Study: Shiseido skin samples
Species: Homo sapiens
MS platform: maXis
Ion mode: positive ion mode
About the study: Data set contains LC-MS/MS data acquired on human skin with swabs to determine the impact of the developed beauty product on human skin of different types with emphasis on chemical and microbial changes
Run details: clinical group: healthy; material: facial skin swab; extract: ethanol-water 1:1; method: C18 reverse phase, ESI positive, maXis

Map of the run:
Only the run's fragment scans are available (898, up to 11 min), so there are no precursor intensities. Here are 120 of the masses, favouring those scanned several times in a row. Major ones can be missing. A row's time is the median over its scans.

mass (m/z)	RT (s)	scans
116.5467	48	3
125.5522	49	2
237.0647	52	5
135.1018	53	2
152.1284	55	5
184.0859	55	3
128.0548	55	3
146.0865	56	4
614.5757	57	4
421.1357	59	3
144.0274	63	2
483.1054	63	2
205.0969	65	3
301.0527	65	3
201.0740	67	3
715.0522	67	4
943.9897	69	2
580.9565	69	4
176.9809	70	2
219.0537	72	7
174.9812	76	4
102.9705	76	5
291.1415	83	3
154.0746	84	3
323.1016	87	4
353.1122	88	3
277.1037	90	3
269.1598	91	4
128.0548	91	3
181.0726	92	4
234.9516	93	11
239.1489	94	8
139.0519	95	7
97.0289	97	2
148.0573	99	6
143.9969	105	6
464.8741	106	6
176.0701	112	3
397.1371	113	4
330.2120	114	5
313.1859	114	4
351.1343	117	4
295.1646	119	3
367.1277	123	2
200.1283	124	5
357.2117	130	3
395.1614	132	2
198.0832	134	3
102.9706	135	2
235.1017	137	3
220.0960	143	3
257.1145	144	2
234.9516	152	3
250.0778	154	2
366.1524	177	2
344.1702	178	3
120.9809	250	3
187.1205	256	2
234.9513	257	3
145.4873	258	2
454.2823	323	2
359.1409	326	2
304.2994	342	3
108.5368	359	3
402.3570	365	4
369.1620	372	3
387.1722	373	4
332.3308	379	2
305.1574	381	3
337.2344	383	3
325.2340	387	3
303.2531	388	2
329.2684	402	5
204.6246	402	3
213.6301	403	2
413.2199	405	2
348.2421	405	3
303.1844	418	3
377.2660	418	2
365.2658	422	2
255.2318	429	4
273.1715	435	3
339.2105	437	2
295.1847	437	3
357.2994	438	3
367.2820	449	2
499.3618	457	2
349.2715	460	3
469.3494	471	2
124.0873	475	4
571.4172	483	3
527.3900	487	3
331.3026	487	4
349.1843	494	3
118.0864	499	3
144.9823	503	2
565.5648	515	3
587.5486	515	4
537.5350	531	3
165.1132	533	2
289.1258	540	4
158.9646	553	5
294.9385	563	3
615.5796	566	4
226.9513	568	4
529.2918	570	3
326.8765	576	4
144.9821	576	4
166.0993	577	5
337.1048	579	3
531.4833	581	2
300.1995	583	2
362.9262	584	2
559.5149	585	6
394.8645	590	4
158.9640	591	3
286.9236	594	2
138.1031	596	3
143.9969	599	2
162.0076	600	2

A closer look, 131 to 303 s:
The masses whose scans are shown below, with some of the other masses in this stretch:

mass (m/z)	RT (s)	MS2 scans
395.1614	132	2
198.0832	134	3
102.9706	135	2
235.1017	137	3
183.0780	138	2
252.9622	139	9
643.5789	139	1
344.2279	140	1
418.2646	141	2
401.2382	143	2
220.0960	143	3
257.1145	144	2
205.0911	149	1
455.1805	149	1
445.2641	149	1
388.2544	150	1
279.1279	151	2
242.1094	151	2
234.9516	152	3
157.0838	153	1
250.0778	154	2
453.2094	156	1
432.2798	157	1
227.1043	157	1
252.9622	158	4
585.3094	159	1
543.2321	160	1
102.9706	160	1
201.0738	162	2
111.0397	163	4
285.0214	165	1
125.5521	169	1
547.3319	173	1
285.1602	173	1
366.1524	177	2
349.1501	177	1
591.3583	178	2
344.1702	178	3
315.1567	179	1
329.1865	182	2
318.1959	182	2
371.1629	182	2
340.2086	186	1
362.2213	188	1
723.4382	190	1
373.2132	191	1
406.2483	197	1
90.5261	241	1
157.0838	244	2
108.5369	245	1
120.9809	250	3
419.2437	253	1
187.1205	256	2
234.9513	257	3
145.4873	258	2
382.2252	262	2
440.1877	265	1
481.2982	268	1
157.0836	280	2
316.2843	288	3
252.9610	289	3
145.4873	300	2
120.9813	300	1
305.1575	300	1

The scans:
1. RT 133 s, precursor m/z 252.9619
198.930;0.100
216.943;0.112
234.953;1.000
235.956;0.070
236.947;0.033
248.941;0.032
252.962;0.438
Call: Likely inorganic or metal-containing ion. (p = 0.80)

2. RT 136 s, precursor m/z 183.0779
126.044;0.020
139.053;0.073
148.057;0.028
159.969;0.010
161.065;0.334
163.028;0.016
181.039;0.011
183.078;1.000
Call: Likely inorganic or metal-containing ion. This scan alone may not settle the call. (p = 0.75)

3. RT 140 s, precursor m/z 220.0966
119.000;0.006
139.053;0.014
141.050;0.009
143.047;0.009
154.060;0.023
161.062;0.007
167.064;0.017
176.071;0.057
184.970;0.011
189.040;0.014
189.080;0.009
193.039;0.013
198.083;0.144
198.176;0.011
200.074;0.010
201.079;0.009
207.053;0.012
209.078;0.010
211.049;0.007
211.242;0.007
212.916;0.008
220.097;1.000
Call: Best ion formula, uncertain: C12H14NO3+. This scan alone may not settle the call.

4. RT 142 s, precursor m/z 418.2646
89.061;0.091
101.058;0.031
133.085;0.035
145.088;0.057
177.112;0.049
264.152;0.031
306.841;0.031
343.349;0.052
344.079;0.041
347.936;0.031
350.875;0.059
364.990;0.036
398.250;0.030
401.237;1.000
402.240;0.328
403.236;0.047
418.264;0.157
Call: Best ion formula, uncertain: C17H40NO10+. Another ion of the same compound would help confirm this. (p = 0.75).
Annotated peaks:
89.061 C4H9O2+
177.112 C8H17O4+
401.237 C17H37O10+ (loss of NH3)
418.264 C17H40NO10+ precursor

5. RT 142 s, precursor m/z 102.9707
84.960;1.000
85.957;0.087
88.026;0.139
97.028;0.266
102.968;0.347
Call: Likely inorganic or metal-containing ion. This scan alone may not settle the call. (p = 0.78)

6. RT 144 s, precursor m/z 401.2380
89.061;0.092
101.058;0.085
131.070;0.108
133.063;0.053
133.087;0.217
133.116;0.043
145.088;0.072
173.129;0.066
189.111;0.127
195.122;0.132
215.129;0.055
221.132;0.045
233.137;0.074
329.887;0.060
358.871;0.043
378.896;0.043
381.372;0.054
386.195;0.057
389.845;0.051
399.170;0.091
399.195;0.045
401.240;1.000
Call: Composition C17H37O10+; not identified further. This scan alone may not settle the call.

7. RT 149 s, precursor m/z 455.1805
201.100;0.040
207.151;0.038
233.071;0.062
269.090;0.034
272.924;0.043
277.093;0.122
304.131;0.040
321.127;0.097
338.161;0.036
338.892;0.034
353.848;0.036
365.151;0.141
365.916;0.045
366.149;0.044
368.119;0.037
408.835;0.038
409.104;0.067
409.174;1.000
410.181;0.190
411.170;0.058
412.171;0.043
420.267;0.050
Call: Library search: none. Ranked ion formulas (unconfirmed): C24H27N2O7+ 0.47. Precursor loses CH2O2 to 409.174.

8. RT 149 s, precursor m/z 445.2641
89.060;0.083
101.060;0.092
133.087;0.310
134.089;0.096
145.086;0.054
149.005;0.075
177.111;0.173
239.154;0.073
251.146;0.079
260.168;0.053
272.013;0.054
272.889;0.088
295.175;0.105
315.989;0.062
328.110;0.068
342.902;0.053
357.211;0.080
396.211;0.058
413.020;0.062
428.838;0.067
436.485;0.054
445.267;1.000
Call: Best ion formula, uncertain: C19H41O11+.

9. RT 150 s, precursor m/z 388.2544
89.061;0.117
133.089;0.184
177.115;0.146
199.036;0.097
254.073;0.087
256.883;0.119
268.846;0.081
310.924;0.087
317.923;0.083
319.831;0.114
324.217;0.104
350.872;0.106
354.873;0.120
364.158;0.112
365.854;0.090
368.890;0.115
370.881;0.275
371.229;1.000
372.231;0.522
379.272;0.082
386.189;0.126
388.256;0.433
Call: Composition C16H38NO9+; not identified further. This scan alone may not settle the call.

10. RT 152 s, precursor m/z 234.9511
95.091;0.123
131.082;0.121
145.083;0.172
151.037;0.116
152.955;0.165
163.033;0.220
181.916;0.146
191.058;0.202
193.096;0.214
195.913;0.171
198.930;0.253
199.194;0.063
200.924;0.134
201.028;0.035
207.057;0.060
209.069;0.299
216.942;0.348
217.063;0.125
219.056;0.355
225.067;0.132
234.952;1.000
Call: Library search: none. No formula scored well. Precursor loses H2O to 216.942, 2 H2O to 198.930.

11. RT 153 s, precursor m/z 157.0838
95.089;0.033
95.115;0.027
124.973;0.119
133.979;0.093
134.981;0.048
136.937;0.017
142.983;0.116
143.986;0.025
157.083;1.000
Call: Likely inorganic or metal-containing ion. (p = 0.80)

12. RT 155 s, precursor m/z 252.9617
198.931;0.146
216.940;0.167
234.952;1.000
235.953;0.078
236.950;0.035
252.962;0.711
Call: Likely inorganic or metal-containing ion. (p = 0.80)

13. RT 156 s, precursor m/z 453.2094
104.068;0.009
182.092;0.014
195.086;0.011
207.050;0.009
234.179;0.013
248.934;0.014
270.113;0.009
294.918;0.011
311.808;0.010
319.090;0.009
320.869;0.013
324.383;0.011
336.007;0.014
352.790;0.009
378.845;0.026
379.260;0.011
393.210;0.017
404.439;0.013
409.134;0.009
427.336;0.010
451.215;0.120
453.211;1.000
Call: Best ion formula, uncertain: C18H38KO10+. Another ion of the same compound would help confirm this.

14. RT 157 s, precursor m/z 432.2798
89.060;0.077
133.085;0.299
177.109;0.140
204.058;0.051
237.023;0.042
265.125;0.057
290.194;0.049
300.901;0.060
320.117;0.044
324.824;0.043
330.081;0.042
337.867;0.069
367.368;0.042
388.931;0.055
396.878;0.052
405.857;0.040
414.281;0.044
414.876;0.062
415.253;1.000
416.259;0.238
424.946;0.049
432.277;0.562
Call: Best ion formula, uncertain: C18H42NO10+. Another ion of the same compound would help confirm this. (p = 0.89).
Annotated peaks:
89.060 C4H9O2+
133.085 C6H13O3+
415.253 C18H39O10+ (loss of NH3)
432.277 C18H42NO10+ precursor

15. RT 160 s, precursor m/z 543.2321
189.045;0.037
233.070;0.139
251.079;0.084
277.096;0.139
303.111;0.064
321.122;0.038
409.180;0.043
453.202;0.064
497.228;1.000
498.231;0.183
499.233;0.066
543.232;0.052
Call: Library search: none. Ranked ion formulas (unconfirmed): C33H32N2NaO4+ 0.32; C28H35N2O9+ 0.28; C35H31N2O4+ 0.10. Precursor loses CH2O2 to 497.228.

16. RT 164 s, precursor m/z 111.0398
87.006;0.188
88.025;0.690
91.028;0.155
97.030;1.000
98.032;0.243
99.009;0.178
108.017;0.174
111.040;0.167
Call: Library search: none. No formula scored well.

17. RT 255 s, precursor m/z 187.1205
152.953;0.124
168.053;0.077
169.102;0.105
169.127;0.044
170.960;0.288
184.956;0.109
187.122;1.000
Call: Best ion formula, uncertain: C10H16N2Na+. Another ion of the same compound would help confirm this.

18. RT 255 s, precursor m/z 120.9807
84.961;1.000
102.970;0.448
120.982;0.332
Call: Probably not a sample metabolite as such: calcium adduct ion, CaCH5O4+. This scan alone may not settle the call. (p = 0.77)

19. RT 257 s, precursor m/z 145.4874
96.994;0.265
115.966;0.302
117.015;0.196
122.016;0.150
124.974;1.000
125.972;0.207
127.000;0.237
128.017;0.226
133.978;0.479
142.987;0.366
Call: Likely inorganic or metal-containing ion. (p = 0.80)

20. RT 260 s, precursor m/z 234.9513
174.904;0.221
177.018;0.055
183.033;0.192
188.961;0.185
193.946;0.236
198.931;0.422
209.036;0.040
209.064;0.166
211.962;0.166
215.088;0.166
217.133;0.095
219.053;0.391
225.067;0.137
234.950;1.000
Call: Likely inorganic or metal-containing ion. This scan alone may not settle the call. (p = 0.78)

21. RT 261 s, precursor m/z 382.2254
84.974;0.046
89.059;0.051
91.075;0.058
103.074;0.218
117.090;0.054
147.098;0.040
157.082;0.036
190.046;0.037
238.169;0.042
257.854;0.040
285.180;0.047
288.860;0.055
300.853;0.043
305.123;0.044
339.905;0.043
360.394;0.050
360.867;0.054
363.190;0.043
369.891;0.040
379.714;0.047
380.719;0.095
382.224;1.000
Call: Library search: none. No formula scored well. By mass alone: 91.075 C4H11O2+, 89.059 C4H9O2+.

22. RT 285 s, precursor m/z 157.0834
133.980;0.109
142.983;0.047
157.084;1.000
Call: Likely inorganic or metal-containing ion. This scan alone may not settle the call. (p = 0.56)

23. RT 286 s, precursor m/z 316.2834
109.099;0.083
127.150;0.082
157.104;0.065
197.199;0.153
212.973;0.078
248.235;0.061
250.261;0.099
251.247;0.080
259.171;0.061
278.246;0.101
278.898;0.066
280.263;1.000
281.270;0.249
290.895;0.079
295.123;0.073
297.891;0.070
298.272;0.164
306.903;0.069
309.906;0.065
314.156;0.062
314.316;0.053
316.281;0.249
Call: Best ion formula, uncertain: C18H38NO3+. (p = 0.79).
Annotated peaks:
127.150 C9H19+ (loss of C9H19NO3)
248.235 C17H30N+
280.263 C18H34NO+ (loss of 2 H2O)
298.272 C18H36NO2+ (loss of H2O)

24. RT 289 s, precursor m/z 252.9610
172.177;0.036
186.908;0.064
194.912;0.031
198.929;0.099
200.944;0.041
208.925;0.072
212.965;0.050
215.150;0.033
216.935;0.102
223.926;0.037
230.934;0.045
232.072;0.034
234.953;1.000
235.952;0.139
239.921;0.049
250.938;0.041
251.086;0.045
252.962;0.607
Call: Likely inorganic or metal-containing ion. (p = 0.80)

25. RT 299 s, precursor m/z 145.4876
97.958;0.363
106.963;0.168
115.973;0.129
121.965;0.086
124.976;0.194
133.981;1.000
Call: Likely inorganic or metal-containing ion. (p = 0.80)

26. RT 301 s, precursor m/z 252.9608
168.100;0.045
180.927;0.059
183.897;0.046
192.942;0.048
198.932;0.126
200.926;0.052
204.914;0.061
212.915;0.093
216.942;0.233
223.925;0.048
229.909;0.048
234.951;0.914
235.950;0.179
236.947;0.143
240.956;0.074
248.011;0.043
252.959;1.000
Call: Likely inorganic or metal-containing ion. (p = 0.80)

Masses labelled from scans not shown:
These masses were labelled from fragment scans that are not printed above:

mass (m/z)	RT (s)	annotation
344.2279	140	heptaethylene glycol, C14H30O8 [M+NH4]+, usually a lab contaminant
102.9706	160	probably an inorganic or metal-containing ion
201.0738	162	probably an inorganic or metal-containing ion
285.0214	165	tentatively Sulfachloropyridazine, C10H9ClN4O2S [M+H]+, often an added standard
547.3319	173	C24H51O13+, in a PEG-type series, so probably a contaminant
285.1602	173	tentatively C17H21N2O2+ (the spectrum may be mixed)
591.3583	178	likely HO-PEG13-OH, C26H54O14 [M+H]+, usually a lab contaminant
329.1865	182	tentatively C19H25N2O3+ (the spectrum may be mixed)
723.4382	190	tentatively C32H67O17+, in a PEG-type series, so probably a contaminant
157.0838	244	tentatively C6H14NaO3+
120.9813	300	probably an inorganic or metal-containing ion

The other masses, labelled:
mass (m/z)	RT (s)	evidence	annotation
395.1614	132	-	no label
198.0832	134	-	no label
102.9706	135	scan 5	probably an inorganic or metal-containing ion
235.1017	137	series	probably a PEG-type polymer or detergent, one of a series 44.026 Da apart in neutral mass
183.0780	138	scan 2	probably an inorganic or metal-containing ion, in a PEG-type series, so probably a contaminant
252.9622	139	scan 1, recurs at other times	probably an inorganic or metal-containing ion (perhaps background, or a peak's tail)
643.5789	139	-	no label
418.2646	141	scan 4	tentatively C17H40NO10+
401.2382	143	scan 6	probably C17H37O10+
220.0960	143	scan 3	tentatively C12H14NO3+
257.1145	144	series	probably a PEG-type polymer or detergent, one of a series 44.026 Da apart in neutral mass
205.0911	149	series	probably a PEG-type polymer or detergent, one of a series 44.026 Da apart in neutral mass
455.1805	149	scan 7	no label
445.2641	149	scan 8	tentatively C19H41O11+
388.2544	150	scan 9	probably C16H38NO9+, in a PEG-type series, so probably a contaminant
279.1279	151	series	probably a PEG-type polymer or detergent, one of a series 44.026 Da apart in neutral mass
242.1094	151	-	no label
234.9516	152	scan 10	no label
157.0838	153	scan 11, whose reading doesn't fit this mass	no label
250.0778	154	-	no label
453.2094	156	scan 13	tentatively C18H38KO10+
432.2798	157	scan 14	tentatively C18H42NO10+, in a PEG-type series, so probably a contaminant
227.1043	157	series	probably a PEG-type polymer or detergent, one of a series 44.026 Da apart in neutral mass
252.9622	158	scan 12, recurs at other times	probably an inorganic or metal-containing ion (perhaps background, or a peak's tail)
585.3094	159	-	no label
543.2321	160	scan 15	no label
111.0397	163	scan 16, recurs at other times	no label (perhaps background, or a peak's tail)
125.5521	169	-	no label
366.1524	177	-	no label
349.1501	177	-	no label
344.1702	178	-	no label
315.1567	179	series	probably a PEG-type polymer or detergent, one of a series 44.026 Da apart in neutral mass
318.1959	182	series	probably a PEG-type polymer or detergent, one of a series 44.026 Da apart in neutral mass
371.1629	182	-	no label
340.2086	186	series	probably a PEG-type polymer or detergent, one of a series 44.026 Da apart in neutral mass
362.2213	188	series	probably a PEG-type polymer or detergent, one of a series 44.026 Da apart in neutral mass
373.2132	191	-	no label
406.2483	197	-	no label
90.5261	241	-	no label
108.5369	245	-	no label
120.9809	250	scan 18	probably a calcium adduct ion
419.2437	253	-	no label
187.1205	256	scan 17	tentatively C10H16N2Na+
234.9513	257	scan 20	probably an inorganic or metal-containing ion
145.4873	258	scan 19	probably an inorganic or metal-containing ion
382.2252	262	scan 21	no label
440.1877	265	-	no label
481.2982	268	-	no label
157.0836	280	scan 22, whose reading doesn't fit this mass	no label
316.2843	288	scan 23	tentatively C18H38NO3+
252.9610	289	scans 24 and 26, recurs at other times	probably an inorganic or metal-containing ion (perhaps background, or a peak's tail)
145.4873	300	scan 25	probably an inorganic or metal-containing ion
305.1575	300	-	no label